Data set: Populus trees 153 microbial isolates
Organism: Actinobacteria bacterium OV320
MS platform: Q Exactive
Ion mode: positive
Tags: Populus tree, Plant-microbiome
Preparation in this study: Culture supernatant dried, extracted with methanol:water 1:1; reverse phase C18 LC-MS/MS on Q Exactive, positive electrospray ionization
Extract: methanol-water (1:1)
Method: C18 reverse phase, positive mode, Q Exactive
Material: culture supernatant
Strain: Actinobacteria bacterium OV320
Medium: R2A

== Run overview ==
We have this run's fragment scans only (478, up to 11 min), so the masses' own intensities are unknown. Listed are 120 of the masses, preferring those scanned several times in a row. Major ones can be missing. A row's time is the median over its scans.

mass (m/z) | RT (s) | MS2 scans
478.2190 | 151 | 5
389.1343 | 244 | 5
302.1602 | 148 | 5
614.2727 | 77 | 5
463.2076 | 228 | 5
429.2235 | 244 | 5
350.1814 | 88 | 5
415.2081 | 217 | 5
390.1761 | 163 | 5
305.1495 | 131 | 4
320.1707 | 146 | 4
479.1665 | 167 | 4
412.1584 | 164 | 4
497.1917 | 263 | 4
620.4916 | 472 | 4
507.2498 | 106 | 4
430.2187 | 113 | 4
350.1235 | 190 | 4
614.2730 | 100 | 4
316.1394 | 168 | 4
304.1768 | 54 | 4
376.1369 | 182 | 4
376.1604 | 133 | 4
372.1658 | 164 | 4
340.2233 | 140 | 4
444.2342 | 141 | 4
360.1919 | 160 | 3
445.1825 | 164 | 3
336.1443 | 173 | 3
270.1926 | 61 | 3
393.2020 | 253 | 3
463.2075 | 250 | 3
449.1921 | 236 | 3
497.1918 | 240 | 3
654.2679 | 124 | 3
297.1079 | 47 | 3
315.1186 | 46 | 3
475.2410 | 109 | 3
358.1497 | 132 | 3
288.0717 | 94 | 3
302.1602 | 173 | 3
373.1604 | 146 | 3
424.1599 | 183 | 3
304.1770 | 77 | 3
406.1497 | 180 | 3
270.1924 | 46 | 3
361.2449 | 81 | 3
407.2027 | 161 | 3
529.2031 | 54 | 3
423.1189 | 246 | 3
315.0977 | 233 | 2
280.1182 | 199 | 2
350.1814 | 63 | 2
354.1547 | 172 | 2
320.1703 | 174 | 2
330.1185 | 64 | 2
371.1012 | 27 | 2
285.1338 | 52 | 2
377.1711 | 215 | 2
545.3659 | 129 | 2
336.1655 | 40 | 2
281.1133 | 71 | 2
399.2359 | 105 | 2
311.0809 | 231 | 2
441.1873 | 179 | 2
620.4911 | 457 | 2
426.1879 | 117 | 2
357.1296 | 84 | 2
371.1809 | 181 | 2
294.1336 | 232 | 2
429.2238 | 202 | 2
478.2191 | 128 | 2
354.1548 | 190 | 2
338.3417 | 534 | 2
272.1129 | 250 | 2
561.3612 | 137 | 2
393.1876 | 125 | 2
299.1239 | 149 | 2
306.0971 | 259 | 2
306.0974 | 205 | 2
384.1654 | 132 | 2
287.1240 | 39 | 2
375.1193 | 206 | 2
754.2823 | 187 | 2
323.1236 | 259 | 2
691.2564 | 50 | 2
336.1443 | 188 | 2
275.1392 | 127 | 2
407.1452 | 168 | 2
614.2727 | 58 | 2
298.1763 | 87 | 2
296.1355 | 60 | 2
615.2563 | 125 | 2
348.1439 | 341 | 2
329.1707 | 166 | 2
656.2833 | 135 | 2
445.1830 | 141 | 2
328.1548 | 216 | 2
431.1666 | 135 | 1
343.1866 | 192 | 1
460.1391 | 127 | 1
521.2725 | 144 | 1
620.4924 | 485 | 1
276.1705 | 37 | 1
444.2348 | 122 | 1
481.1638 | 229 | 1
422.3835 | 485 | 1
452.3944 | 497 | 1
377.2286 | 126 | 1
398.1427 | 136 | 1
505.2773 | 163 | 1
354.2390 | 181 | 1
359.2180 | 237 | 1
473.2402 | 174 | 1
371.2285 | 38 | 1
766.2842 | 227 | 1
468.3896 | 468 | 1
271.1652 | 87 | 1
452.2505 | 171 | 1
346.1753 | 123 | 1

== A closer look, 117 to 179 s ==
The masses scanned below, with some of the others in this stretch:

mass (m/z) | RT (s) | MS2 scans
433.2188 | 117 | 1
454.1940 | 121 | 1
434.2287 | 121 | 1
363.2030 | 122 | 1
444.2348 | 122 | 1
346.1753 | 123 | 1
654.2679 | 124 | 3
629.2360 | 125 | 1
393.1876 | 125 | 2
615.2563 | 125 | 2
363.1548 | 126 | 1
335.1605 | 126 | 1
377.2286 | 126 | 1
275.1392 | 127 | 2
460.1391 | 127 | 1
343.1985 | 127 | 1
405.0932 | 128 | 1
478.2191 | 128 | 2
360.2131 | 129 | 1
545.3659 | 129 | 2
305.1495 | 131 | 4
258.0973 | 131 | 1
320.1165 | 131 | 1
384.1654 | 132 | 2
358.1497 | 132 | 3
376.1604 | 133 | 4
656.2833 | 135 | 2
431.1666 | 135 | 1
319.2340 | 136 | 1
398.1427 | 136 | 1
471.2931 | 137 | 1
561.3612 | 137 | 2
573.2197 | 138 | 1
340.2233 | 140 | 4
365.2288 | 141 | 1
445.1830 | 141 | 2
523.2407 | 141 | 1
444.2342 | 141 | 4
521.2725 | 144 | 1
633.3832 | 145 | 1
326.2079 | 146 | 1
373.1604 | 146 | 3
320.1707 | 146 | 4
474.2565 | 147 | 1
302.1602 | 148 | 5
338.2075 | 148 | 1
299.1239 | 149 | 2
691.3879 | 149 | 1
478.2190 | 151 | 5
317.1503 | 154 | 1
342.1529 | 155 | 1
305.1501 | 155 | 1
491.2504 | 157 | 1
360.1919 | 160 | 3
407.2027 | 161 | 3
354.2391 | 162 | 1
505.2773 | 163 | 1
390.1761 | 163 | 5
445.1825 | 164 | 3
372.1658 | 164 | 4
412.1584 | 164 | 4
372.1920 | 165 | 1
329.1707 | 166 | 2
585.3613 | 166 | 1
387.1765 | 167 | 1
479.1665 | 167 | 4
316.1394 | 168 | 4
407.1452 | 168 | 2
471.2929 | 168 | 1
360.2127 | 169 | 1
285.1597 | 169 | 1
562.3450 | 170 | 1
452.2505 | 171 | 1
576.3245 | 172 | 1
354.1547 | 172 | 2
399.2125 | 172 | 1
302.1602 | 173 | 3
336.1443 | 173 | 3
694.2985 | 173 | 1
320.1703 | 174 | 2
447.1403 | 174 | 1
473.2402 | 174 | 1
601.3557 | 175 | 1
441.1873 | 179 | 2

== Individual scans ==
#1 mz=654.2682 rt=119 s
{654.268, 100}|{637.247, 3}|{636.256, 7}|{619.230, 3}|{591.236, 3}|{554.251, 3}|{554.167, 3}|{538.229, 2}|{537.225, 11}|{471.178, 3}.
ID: Precursor loses H2O to 636.256, H2O + NH3 to 619.230.

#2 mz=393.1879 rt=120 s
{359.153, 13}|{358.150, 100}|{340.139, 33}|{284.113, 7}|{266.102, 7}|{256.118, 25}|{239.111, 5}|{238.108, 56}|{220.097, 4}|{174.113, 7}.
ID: Precursor loses H2O + NH3 to 358.150. Small ions: 174.113 C8H16NO3+.

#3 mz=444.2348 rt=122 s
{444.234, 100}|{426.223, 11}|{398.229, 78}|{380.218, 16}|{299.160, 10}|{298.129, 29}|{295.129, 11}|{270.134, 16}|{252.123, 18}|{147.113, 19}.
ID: C20H34N3O8+; most likely C20H33N3O8 as [M+H]+. No structure assigned. Class: Carboxylic acids and derivatives.
Fragment ions: 444.234 C20H34N3O8+ (precursor); 426.223 C20H32N3O7+ loss of H2O; 398.229 C19H32N3O6+ loss of CH2O2; 380.218 C19H30N3O5+ loss of CH2O2 + H2O; 299.160 C14H23N2O5+ loss of C6H11NO3; 298.129 C14H20NO6+ loss of C6H14N2O2; 295.129 C14H19N2O5+ loss of C6H15NO3; 270.134 C13H20NO5+ loss of C7H14N2O3; 252.123 C13H18NO4+ loss of C7H16N2O4; 147.113 C6H15N2O2+

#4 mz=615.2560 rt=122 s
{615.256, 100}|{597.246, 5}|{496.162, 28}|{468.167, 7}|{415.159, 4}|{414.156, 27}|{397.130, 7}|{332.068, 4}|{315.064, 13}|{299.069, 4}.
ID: Formula only (level 4): C29H35FN6O8, [M+H]+.
Fragment ions: 615.256 C29H36FN6O8+ (precursor); 597.246 C29H34FN6O7+ loss of H2O; 496.162 C24H23FN5O6+ loss of C5H13NO2; 315.064 C13H8FN6O3+

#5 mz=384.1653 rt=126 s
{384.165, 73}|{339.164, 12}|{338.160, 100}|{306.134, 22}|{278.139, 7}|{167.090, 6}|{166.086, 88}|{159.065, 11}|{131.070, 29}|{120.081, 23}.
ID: Ion formula C18H26NO8+; adduct and structure open. Class: Carboxylic acids and derivatives.
Fragment ions: 384.165 C18H26NO8+ (precursor); 338.160 C17H24NO6+ loss of CH2O2; 306.134 C16H20NO5+ loss of C2H6O3; 278.139 C15H20NO4+ loss of C3H6O4; 166.086 C9H12NO2+; 159.065 C7H11O4+; 131.070 C6H11O3+; 120.081 C8H10N+

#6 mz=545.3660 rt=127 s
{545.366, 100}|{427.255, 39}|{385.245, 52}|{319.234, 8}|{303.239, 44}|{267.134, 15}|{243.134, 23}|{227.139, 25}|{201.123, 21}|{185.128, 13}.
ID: Tentatively CC(=O)N(O)CCCCCNC(=O)CCC(=O)NCCCCCNC(=O)CCC(=O)N(O)CCCCCN or a related isomer (C25H48N6O7, [M+H]+). Class: Fatty Acyls.
Ranked candidates for C25H48N6O7 [M+H]+: CC(=O)N(O)CCCCCNC(=O)CCC(=O)NCCCCCNC(=O)CCC(=O)N(O)CCCCCN 28%; CC(=O)N(O)CCCCCNC(=O)CCC(=O)N(O)CCCCCNC(=O)CCC(=O)NCCCCCN 12%; not listed 60%
Fragment ions: 545.366 C25H49N6O7+ (precursor); 427.255 C20H35N4O6+ loss of C5H14N2O; 385.245 C18H33N4O5+ loss of C7H16N2O2; 319.234 C14H31N4O4+; 303.239 C14H31N4O3+; 267.134 C13H19N2O4+; 243.134 C11H19N2O4+; 227.139 C11H19N2O3+; 201.123 C9H17N2O3+; 185.128 C9H17N2O2+

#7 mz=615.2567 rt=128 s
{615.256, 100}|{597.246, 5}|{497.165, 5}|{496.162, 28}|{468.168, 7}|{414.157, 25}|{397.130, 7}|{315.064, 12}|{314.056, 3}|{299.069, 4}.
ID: Precursor loses H2O to 597.246.

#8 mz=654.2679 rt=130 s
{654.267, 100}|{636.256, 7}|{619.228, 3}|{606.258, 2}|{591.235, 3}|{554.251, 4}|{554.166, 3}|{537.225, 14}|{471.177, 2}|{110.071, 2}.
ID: Small ions: 110.071 C5H8N3+. Ranked ion formulas (unconfirmed): C34H36N7O7+, score 0.08.

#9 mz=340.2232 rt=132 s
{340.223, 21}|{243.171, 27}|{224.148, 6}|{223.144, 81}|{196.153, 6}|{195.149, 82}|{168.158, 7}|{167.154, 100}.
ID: Tentative composition C17H30N3O4+.
Fragment ions: 340.223 C17H30N3O4+ (precursor); 243.171 C12H23N2O3+ loss of C5H7NO; 223.144 C12H19N2O2+ loss of C5H11NO2; 195.149 C11H19N2O+ loss of C6H11NO3; 167.154 C10H19N2+ loss of C7H11NO4

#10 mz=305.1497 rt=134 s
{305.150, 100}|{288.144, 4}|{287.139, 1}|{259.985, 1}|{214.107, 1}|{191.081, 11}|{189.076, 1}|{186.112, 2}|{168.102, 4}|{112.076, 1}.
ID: Tentative composition C16H21N2O4+.
Fragment ions: 305.150 C16H21N2O4+ (precursor); 287.139 C16H19N2O3+ loss of H2O; 214.107 C10H16NO4+ loss of C6H5N; 191.081 C10H11N2O2+ loss of C6H10O2; 186.112 C9H16NO3+ loss of C7H5NO; 168.102 C9H14NO2+ loss of C7H7NO2; 112.076 C6H10NO+ loss of C10H11NO3

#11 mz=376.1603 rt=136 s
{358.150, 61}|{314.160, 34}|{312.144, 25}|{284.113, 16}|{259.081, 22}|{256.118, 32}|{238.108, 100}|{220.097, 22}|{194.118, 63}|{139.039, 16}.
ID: Ion formula C16H26NO9+; adduct and structure open.
Fragment ions: 358.150 C16H24NO8+ loss of H2O; 314.160 C15H24NO6+ loss of CH2O3; 312.144 C15H22NO6+ loss of CH2O2 + H2O; 284.113 C13H18NO6+ loss of C3H8O3; 259.081 C11H15O7+ loss of C5H11NO2; 256.118 C12H18NO5+ loss of C4H8O4; 238.108 C12H16NO4+ loss of C4H10O5; 194.118 C11H16NO2+ loss of C5H10O7; 139.039 C7H7O3+

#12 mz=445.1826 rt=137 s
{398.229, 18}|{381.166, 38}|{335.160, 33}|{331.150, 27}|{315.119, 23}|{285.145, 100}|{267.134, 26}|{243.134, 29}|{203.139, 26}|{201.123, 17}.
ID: C19H29N2O10+; most likely C19H28N2O10 as [M+H]+. No structure assigned.
Fragment ions: 381.166 C18H25N2O7+ loss of CH2O2 + H2O; 335.160 C17H23N2O5+ loss of C2H6O5; 331.150 C14H23N2O7+ loss of C5H6O3; 315.119 C13H19N2O7+ loss of C6H10O3; 285.145 C13H21N2O5+ loss of C6H8O5; 267.134 C13H19N2O4+ loss of C6H10O6; 243.134 C11H19N2O4+; 203.139 C9H19N2O3+; 201.123 C9H17N2O3+

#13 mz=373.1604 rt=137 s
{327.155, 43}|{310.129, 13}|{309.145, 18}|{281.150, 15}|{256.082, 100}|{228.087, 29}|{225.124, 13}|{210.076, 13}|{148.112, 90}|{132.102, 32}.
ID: Tentative composition C16H25N2O8+.
Fragment ions: 327.155 C15H23N2O6+ loss of CH2O2; 310.129 C15H20NO6+ loss of CH5NO2; 309.145 C15H21N2O5+ loss of CH2O2 + H2O; 281.150 C14H21N2O4+ loss of C2H4O4; 256.082 C11H14NO6+ loss of C5H11NO2; 228.087 C10H14NO5+ loss of C6H11NO3; 225.124 C11H17N2O3+ loss of C5H8O5; 210.076 C10H12NO4+ loss of C6H13NO4; 148.112 C10H14N+; 132.102 C6H14NO2+

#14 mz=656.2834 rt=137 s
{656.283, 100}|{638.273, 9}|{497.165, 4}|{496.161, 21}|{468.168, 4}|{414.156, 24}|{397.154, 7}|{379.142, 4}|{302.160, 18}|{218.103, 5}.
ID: Precursor loses H2O to 638.273.

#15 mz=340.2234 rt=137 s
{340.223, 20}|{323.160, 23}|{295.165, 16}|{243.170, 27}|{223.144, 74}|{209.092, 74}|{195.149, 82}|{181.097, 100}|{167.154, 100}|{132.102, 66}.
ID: C17H30N3O4+; most likely C17H29N3O4 as [M+H]+. No structure assigned.
Fragment ions: 340.223 C17H30N3O4+ (precursor); 295.165 C15H23N2O4+ loss of C2H7N; 243.170 C12H23N2O3+ loss of C5H7NO; 223.144 C12H19N2O2+ loss of C5H11NO2; 209.092 C10H13N2O3+ loss of C7H17NO; 195.149 C11H19N2O+ loss of C6H11NO3; 181.097 C9H13N2O2+ loss of C8H17NO2; 167.154 C10H19N2+ loss of C7H11NO4; 132.102 C6H14NO2+

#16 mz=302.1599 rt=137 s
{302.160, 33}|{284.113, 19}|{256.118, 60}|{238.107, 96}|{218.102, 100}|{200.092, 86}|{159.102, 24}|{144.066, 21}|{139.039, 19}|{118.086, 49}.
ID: Tentative composition C14H24NO6+. A better scan would help confirm this.
Fragment ions: 302.160 C14H24NO6+ (precursor); 256.118 C12H18NO5+ loss of C2H6O; 238.107 C12H16NO4+; 218.102 C9H16NO5+ loss of C5H8O; 200.092 C9H14NO4+ loss of C5H10O2; 159.102 C8H15O3+ loss of C6H9NO3; 144.066 C6H10NO3+ loss of C8H14O3; 139.039 C7H7O3+ loss of C7H17NO3; 118.086 C5H12NO2+ loss of C9H12O4

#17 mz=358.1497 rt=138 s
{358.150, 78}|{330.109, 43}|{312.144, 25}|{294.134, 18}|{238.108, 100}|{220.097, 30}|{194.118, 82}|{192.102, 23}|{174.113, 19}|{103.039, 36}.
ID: Ion formula C16H24NO8+; adduct and structure open.
Fragment ions: 358.150 C16H24NO8+ (precursor); 312.144 C15H22NO6+ loss of CH2O2; 294.134 C15H20NO5+ loss of CH2O2 + H2O; 238.108 C12H16NO4+ loss of C4H8O4; 220.097 C12H14NO3+ loss of C4H10O5; 194.118 C11H16NO2+ loss of C5H8O6; 192.102 C11H14NO2+ loss of C5H10O6; 174.113 C8H16NO3+ loss of C8H8O5; 103.039 C4H7O3+

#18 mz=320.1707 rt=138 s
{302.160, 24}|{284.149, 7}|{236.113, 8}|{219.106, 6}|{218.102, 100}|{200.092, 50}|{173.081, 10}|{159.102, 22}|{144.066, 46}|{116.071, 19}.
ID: C14H26NO7+; most likely C14H25NO7 as [M+H]+. No structure assigned. Class: Carboxylic acids and derivatives.
Fragment ions: 302.160 C14H24NO6+ loss of H2O; 284.149 C14H22NO5+ loss of 2 H2O; 236.113 C9H18NO6+ loss of C5H8O; 218.102 C9H16NO5+ loss of C5H10O2; 200.092 C9H14NO4+ loss of C5H12O3; 173.081 C8H13O4+ loss of C6H13NO3; 159.102 C8H15O3+ loss of C6H11NO4; 144.066 C6H10NO3+ loss of C8H16O4; 116.071 C5H10NO2+

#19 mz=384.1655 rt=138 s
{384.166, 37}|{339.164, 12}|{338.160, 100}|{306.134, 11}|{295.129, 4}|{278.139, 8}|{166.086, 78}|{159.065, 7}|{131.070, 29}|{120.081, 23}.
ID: Ion formula C18H26NO8+; adduct and structure open. Class: Carboxylic acids and derivatives.
Fragment ions: 384.166 C18H26NO8+ (precursor); 338.160 C17H24NO6+ loss of CH2O2; 306.134 C16H20NO5+ loss of C2H6O3; 278.139 C15H20NO4+ loss of C3H6O4; 166.086 C9H12NO2+; 159.065 C7H11O4+; 131.070 C6H11O3+; 120.081 C8H10N+

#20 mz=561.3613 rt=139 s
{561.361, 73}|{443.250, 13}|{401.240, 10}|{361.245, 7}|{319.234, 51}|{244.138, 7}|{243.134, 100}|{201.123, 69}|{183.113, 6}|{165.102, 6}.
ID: Level 2: deferoxamine | C25H48N6O8 | [M+H]+ | CC(=O)N(O)CCCCCNC(=O)CCC(=O)N(O)CCCCCNC(=O)CCC(=O)N(O)CCCCCN.
Fragment ions: 561.361 C25H49N6O8+ (precursor); 443.250 C20H35N4O7+ loss of C5H14N2O; 401.240 C18H33N4O6+ loss of C7H16N2O2; 361.245 C16H33N4O5+; 319.234 C14H31N4O4+ from *N(O)CCCCCNC(=O)CCC(=O)N(O)CCCCCN; 243.134 C11H19N2O4+ from *C(=O)CCC(=O)NCCCCCN(O)C(C)=O; 201.123 C9H17N2O3+; 183.113 C9H15N2O2+; 165.102 C9H13N2O+

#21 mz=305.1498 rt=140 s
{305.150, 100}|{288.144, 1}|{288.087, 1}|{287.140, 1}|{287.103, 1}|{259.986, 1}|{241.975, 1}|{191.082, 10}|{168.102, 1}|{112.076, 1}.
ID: C16H21N2O4+; most likely C16H20N2O4 as [M+H]+. No structure assigned. A better scan would help confirm this.
Fragment ions: 305.150 C16H21N2O4+ (precursor); 287.140 C16H19N2O3+ loss of H2O; 191.082 C10H11N2O2+ loss of C6H10O2; 168.102 C9H14NO2+ loss of C7H7NO2; 112.076 C6H10NO+ loss of C10H11NO3

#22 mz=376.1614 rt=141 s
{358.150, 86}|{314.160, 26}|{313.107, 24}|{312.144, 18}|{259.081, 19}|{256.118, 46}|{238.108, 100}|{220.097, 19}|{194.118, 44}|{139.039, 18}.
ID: C16H26NO9+; most likely C16H25NO9 as [M+H]+. No structure assigned. Class: Carboxylic acids and derivatives.
Fragment ions: 358.150 C16H24NO8+ loss of H2O; 314.160 C15H24NO6+ loss of CH2O3; 312.144 C15H22NO6+ loss of CH2O2 + H2O; 259.081 C11H15O7+ loss of C5H11NO2; 256.118 C12H18NO5+ loss of C4H8O4; 238.108 C12H16NO4+ loss of C4H10O5; 194.118 C11H16NO2+ loss of C5H10O7; 139.039 C7H7O3+

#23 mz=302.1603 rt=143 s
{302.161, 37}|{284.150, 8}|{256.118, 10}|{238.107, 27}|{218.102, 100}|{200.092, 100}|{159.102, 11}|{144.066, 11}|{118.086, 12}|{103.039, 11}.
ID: Appears at about the same time as scan 18, and together they fit one molecule, C14H25NO7, as [M+H]+ there and [M+H-H2O]+ here. That would make the ion C14H24NO6+.
Fragment ions: 302.161 C14H24NO6+ (precursor); 284.150 C14H22NO5+ loss of H2O; 256.118 C12H18NO5+ loss of C2H6O; 238.107 C12H16NO4+; 218.102 C9H16NO5+ loss of C5H8O; 200.092 C9H14NO4+ loss of C5H10O2; 159.102 C8H15O3+ loss of C6H9NO3; 144.066 C6H10NO3+ loss of C8H14O3; 118.086 C5H12NO2+ loss of C9H12O4; 103.039 C4H7O3+ loss of C10H17NO3

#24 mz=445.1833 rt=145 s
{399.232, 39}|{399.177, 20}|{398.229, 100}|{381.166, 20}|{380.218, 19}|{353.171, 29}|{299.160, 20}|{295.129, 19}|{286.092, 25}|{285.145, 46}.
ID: Tentative composition C19H29N2O10+.
Fragment ions: 399.177 C18H27N2O8+ loss of CH2O2; 381.166 C18H25N2O7+ loss of CH2O2 + H2O; 353.171 C17H25N2O6+ loss of C2H4O4; 299.160 C14H23N2O5+ loss of C5H6O5; 295.129 C14H19N2O5+ loss of C5H10O5; 286.092 C12H16NO7+ loss of C7H13NO3; 285.145 C13H21N2O5+ loss of C6H8O5

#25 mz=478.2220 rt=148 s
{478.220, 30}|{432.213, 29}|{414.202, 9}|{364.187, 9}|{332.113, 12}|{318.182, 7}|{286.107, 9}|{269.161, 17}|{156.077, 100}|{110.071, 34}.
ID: Small ions: 156.077 C6H10N3O2+, 110.071 C5H8N3+.

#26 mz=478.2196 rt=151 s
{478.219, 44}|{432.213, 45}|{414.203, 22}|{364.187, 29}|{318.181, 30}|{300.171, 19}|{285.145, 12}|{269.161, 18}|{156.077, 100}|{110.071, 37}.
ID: C23H32N3O8+; most likely C23H31N3O8 as [M+H]+. No structure assigned. A better scan would help confirm this.
Fragment ions: 478.219 C23H32N3O8+ (precursor); 432.213 C22H30N3O6+ loss of CH2O2; 414.203 C22H28N3O5+ loss of CH2O2 + H2O; 364.187 C18H26N3O5+ loss of C5H6O3; 318.181 C17H24N3O3+ loss of C6H8O5; 300.171 C17H22N3O2+ loss of C6H10O6; 285.145 C13H21N2O5+ loss of C10H11NO3; 156.077 C6H10N3O2+; 110.071 C5H8N3+

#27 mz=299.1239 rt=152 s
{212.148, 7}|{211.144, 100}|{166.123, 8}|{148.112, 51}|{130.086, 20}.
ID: Tentative composition C13H19N2O6+. Another ion of the same compound would help confirm this.
Fragment ions: 211.144 C11H19N2O2+ loss of C2O4; 166.123 C10H16NO+ loss of C3H3NO5; 148.112 C10H14N+ loss of C3H5NO6; 130.086 C6H12NO2+ loss of C7H7NO4

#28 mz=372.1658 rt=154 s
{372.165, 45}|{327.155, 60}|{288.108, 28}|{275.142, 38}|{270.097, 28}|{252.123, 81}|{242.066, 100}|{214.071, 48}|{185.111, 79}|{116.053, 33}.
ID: C17H26NO8+; most likely C17H25NO8 as [M+H]+. No structure assigned. A better scan would help confirm this.
Fragment ions: 372.165 C17H26NO8+ (precursor); 288.108 C12H18NO7+ loss of C5H8O; 270.097 C12H16NO6+ loss of C5H10O2; 252.123 C13H18NO4+ loss of C4H8O4; 242.066 C10H12NO6+ loss of C7H14O2; 214.071 C9H12NO5+ loss of C8H14O3

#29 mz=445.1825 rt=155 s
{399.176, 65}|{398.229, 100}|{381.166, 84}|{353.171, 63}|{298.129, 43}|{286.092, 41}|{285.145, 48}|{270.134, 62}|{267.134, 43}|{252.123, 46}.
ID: Tentative composition C19H29N2O10+.
Fragment ions: 399.176 C18H27N2O8+ loss of CH2O2; 381.166 C18H25N2O7+ loss of CH2O2 + H2O; 353.171 C17H25N2O6+ loss of C2H4O4; 298.129 C14H20NO6+ loss of C5H9NO4; 286.092 C12H16NO7+ loss of C7H13NO3; 285.145 C13H21N2O5+ loss of C6H8O5; 270.134 C13H20NO5+ loss of C6H9NO5; 267.134 C13H19N2O4+ loss of C6H10O6; 252.123 C13H18NO4+ loss of C6H11NO6

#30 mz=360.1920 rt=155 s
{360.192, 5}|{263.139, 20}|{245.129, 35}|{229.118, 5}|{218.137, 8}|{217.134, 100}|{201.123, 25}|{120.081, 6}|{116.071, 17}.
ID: [M+H]+ of C19H25N3O4; probably Pro-Phe-Pro, O=C(NC(Cc1ccccc1)C(=O)N1CCCC1C(=O)O)C1CCCN1 or a near isomer. Class: Polypeptides.
Fragment ions: 360.192 C19H26N3O4+ (precursor); 263.139 C14H19N2O3+ loss of C5H7NO; 245.129 C14H17N2O2+ loss of C5H9NO2; 229.118 C10H17N2O4+ loss of C9H9N; 217.134 C13H17N2O+ loss of C6H9NO3; 201.123 C9H17N2O3+ loss of C10H9NO; 120.081 C8H10N+; 116.071 C5H10NO2+

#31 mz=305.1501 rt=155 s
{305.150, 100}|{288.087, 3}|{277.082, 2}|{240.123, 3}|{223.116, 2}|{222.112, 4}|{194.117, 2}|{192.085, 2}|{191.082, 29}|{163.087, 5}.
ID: C16H21N2O4+; most likely C16H20N2O4 as [M+H]+. No structure assigned. A better scan would help confirm this.
Fragment ions: 305.150 C16H21N2O4+ (precursor); 240.123 C12H18NO4+ loss of C4H3N; 222.112 C12H16NO3+ loss of C4H5NO; 194.117 C11H16NO2+ loss of C5H5NO2; 191.082 C10H11N2O2+ loss of C6H10O2; 163.087 C9H11N2O+ loss of C7H10O3

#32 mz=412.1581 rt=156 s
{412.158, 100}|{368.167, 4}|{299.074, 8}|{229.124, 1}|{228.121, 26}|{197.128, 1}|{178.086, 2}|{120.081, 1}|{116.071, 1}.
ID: C17H27NNaO9+; most likely C17H27NO9 as [M+Na]+. No structure assigned. Class: Carboxylic acids and derivatives. Another ion of the same compound would help confirm this.
Fragment ions: 412.158 C17H27NNaO9+ (precursor); 368.167 C16H27NNaO7+ loss of CO2; 299.074 C11H16NaO8+ loss of C6H11NO; 228.121 C9H19NNaO4+ loss of C8H8O5; 178.086 C10H12NO2+; 120.081 C8H10N+; 116.071 C5H10NO2+

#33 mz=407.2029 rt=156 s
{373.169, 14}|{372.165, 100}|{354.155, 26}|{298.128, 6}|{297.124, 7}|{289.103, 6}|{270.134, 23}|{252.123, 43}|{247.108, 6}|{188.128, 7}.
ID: Comes out with scan 32, and together they fit one molecule, C17H27NO9, as [M+Na]+ there and [M+NH4]+ here. So this ion is probably C17H31N2O9+.
Fragment ions: 372.165 C17H26NO8+ loss of H2O + NH3; 354.155 C17H24NO7+ loss of 2 H2O + NH3; 298.128 C14H20NO6+; 289.103 C11H17N2O7+ loss of C6H14O2; 270.134 C13H20NO5+ loss of C4H11NO4; 188.128 C9H18NO3+

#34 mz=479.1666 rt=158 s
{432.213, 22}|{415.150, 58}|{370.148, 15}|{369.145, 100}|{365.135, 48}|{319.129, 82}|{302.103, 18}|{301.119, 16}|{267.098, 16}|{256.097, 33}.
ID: C22H27N2O10+; most likely C22H26N2O10 as [M+H]+. No structure assigned. A better scan would help confirm this.
Fragment ions: 415.150 C21H23N2O7+ loss of CH2O2 + H2O; 369.145 C20H21N2O5+ loss of C2H6O5; 365.135 C17H21N2O7+ loss of C5H6O3; 319.129 C16H19N2O5+ loss of C6H8O5; 302.103 C16H16NO5+ loss of C6H11NO5; 301.119 C16H17N2O4+ loss of C6H10O6; 267.098 C12H15N2O5+; 256.097 C15H14NO3+

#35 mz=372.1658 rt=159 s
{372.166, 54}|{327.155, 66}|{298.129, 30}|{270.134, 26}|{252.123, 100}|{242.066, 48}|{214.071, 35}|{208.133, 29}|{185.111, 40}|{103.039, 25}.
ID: C17H26NO8+; most likely C17H25NO8 as [M+H]+. No structure assigned. A better scan would help confirm this.
Fragment ions: 372.166 C17H26NO8+ (precursor); 298.129 C14H20NO6+ loss of C3H6O2; 270.134 C13H20NO5+ loss of C4H6O3; 252.123 C13H18NO4+ loss of C4H8O4; 242.066 C10H12NO6+ loss of C7H14O2; 214.071 C9H12NO5+ loss of C8H14O3; 208.133 C12H18NO2+ loss of C5H8O6; 103.039 C4H7O3+

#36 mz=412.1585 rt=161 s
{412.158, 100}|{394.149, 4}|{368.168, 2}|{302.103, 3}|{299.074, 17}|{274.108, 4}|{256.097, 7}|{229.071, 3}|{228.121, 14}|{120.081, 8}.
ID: Precursor loses CO2 to 368.168. Ranked ion formulas (unconfirmed): C17H27NNaO9+, score 0.81. Top candidate: [M+Na]+ of C17H27NO9. Assuming C17H27NNaO9+: assigned product ions: 368.168 C16H27NNaO7+, 302.103 C16H16NO5+, 299.074 C11H16NaO8+, 274.108 C15H16NO4+, 256.097 C15H14NO3+, 229.071 C10H13O6+, 228.121 C9H19NNaO4+, 120.081 C8H10N+.

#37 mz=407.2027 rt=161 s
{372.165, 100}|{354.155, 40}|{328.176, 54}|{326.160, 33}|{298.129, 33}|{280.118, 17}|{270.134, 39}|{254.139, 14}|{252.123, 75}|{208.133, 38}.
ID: Elutes with scan 32, and together they fit one molecule, C17H27NO9, as [M+Na]+ there and [M+NH4]+ here. That would make the ion C17H31N2O9+.
Fragment ions: 372.165 C17H26NO8+ loss of H2O + NH3; 354.155 C17H24NO7+ loss of 2 H2O + NH3; 328.176 C16H26NO6+ loss of CH5NO3; 326.160 C16H24NO6+; 298.129 C14H20NO6+; 280.118 C14H18NO5+; 270.134 C13H20NO5+ loss of C4H11NO4; 254.139 C13H20NO4+ loss of C4H11NO5; 208.133 C12H18NO2+ loss of C5H13NO7

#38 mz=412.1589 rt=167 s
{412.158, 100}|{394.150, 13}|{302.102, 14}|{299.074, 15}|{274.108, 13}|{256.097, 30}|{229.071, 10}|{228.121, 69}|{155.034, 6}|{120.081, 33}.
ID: Tentative composition C19H26NO9+. Another ion of the same compound would help confirm this.

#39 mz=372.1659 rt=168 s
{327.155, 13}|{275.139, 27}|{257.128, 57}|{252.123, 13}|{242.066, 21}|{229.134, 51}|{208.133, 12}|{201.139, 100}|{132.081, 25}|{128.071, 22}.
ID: Ion formula C17H26NO8+; adduct and structure open. A better scan would help confirm this. Some main peaks are unassigned, so the spectrum may be mixed.

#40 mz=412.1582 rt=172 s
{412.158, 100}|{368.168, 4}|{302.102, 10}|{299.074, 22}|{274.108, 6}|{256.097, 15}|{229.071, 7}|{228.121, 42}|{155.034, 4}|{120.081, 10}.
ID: C17H27NNaO9+; most likely C17H27NO9 as [M+Na]+. No structure assigned. Class: Carboxylic acids and derivatives. Another ion of the same compound would help confirm this.
Fragment ions: 412.158 C17H27NNaO9+ (precursor); 368.168 C16H27NNaO7+ loss of CO2; 302.102 C16H16NO5+; 299.074 C11H16NaO8+ loss of C6H11NO; 274.108 C15H16NO4+; 256.097 C15H14NO3+; 229.071 C10H13O6+ loss of C7H14NNaO3; 228.121 C9H19NNaO4+ loss of C8H8O5; 155.034 C7H7O4+; 120.081 C8H10N+

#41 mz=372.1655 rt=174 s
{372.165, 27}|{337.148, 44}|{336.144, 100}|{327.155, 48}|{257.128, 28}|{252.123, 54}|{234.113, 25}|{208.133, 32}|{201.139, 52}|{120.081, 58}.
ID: C17H26NO8+; most likely C17H25NO8 as [M+H]+. No structure assigned.
Fragment ions: 372.165 C17H26NO8+ (precursor); 336.144 C17H22NO6+ loss of 2 H2O; 252.123 C13H18NO4+ loss of C4H8O4; 234.113 C13H16NO3+ loss of C4H10O5; 208.133 C12H18NO2+ loss of C5H8O6; 120.081 C8H10N+

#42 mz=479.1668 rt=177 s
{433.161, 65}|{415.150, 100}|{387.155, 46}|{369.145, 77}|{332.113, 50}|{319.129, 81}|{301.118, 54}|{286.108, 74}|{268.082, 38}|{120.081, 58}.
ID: Tentative composition C22H27N2O10+.
Fragment ions: 433.161 C21H25N2O8+ loss of CH2O2; 415.150 C21H23N2O7+ loss of CH2O2 + H2O; 387.155 C20H23N2O6+ loss of C2H4O4; 369.145 C20H21N2O5+ loss of C2H6O5; 332.113 C17H18NO6+ loss of C5H9NO4; 319.129 C16H19N2O5+ loss of C6H8O5; 301.118 C16H17N2O4+ loss of C6H10O6; 286.108 C16H16NO4+ loss of C6H11NO6; 268.082 C12H14NO6+; 120.081 C8H10N+

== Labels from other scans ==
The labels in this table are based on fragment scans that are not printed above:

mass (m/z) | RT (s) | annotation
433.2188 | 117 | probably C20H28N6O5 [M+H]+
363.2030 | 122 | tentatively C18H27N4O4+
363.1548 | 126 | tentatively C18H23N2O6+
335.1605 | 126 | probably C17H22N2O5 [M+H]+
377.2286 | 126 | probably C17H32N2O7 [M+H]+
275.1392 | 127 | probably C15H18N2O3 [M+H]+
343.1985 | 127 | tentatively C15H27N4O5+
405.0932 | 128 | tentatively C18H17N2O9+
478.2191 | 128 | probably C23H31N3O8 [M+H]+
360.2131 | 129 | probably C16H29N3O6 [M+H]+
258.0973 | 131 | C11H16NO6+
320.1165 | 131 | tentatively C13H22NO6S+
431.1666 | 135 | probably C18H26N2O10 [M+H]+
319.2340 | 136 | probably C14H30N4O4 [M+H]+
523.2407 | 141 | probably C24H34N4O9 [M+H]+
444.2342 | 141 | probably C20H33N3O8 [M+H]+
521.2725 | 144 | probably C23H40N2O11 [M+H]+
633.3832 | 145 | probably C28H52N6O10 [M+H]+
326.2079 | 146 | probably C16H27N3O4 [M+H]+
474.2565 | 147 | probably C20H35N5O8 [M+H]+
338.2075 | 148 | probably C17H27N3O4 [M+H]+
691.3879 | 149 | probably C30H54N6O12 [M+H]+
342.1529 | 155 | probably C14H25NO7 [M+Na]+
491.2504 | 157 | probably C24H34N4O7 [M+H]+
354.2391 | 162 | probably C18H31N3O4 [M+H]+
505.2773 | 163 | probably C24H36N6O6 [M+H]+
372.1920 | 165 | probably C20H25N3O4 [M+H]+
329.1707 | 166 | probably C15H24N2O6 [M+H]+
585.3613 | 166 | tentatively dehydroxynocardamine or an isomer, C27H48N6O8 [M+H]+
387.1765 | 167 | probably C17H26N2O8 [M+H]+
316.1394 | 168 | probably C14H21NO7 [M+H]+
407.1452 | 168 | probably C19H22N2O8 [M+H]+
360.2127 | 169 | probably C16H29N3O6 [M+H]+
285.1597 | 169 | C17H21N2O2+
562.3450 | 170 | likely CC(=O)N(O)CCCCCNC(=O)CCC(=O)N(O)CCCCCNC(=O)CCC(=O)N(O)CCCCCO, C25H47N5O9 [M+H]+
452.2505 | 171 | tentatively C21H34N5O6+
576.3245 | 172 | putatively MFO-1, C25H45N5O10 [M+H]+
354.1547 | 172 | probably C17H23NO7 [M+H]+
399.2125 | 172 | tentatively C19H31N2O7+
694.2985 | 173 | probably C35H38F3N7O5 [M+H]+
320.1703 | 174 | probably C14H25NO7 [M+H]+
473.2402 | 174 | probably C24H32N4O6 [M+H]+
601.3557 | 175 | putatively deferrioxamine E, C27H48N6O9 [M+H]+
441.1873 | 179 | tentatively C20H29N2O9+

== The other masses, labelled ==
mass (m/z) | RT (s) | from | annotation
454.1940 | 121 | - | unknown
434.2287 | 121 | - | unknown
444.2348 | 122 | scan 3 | probably C20H33N3O8 [M+H]+
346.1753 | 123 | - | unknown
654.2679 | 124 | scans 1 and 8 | unknown
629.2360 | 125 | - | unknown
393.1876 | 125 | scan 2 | unknown
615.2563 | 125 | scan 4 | probably C29H35FN6O8 [M+H]+
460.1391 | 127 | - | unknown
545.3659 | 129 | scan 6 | tentatively CC(=O)N(O)CCCCCNC(=O)CCC(=O)NCCCCCNC(=O)CCC(=O)N(O)CCCCCN or an isomer, C25H48N6O7 [M+H]+
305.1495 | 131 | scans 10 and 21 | probably C16H20N2O4 [M+H]+
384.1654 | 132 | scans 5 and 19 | C18H26NO8+
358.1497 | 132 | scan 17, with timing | probably [M+H-H2O]+ of the molecule that gives 376.1604 (C16H25NO9)
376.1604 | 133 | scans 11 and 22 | probably C16H25NO9 [M+H]+
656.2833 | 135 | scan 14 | unknown
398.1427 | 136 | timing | probably [M+Na]+ of the molecule that gives 376.1604 (C16H25NO9)
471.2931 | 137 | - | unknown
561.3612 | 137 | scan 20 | putatively deferoxamine, C25H48N6O8 [M+H]+
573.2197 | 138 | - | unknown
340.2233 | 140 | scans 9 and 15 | probably C17H29N3O4 [M+H]+
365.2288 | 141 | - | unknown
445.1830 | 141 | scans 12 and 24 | probably C19H28N2O10 [M+H]+
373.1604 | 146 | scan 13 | tentatively C16H25N2O8+
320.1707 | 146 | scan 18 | probably C14H25NO7 [M+H]+
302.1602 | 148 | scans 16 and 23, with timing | probably [M+H-H2O]+ of the molecule that gives 320.1707 (C14H25NO7)
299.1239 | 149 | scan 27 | tentatively C13H19N2O6+
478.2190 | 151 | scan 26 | probably C23H31N3O8 [M+H]+
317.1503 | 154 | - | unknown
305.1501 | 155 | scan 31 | probably C16H20N2O4 [M+H]+
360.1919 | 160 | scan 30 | likely Pro-Phe-Pro or an isomer, C19H25N3O4 [M+H]+
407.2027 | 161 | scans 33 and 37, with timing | probably [M+NH4]+ of the molecule that gives 412.1584 (C17H27NO9)
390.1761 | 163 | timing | probably [M+H]+ of the molecule that gives 412.1584 (C17H27NO9)
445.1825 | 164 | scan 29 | tentatively C19H29N2O10+
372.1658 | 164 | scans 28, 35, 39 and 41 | probably C17H25NO8 [M+H]+
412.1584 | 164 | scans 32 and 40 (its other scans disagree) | probably C17H27NO9 [M+Na]+
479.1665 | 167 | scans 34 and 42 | probably C22H26N2O10 [M+H]+
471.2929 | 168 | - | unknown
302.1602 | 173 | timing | probably [M+H-H2O]+ of the molecule that gives 320.1703 (C14H25NO7)
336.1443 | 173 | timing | probably [M+H-H2O]+ of the molecule that gives 354.1547 (C17H23NO7)
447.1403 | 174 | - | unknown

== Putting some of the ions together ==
- At 133 s, 3 masses probably come from one molecule, C16H25NO9: 376.1604 [M+H]+, 398.1427 [M+Na]+ and 358.1497 [M+H-H2O]+.
- At 146 s, 2 masses probably come from one molecule, C14H25NO7: 320.1707 [M+H]+ and 302.1602 [M+H-H2O]+.
- At 164 s, 3 masses probably come from one molecule, C17H27NO9: 412.1584 [M+Na]+, 390.1761 [M+H]+ and 407.2027 [M+NH4]+.
- At 172 s, 2 masses probably come from one molecule, C17H23NO7: 354.1547 [M+H]+ and 336.1443 [M+H-H2O]+.
- At 174 s, 2 masses probably come from one molecule, C14H25NO7: 320.1703 [M+H]+ and 302.1602 [M+H-H2O]+.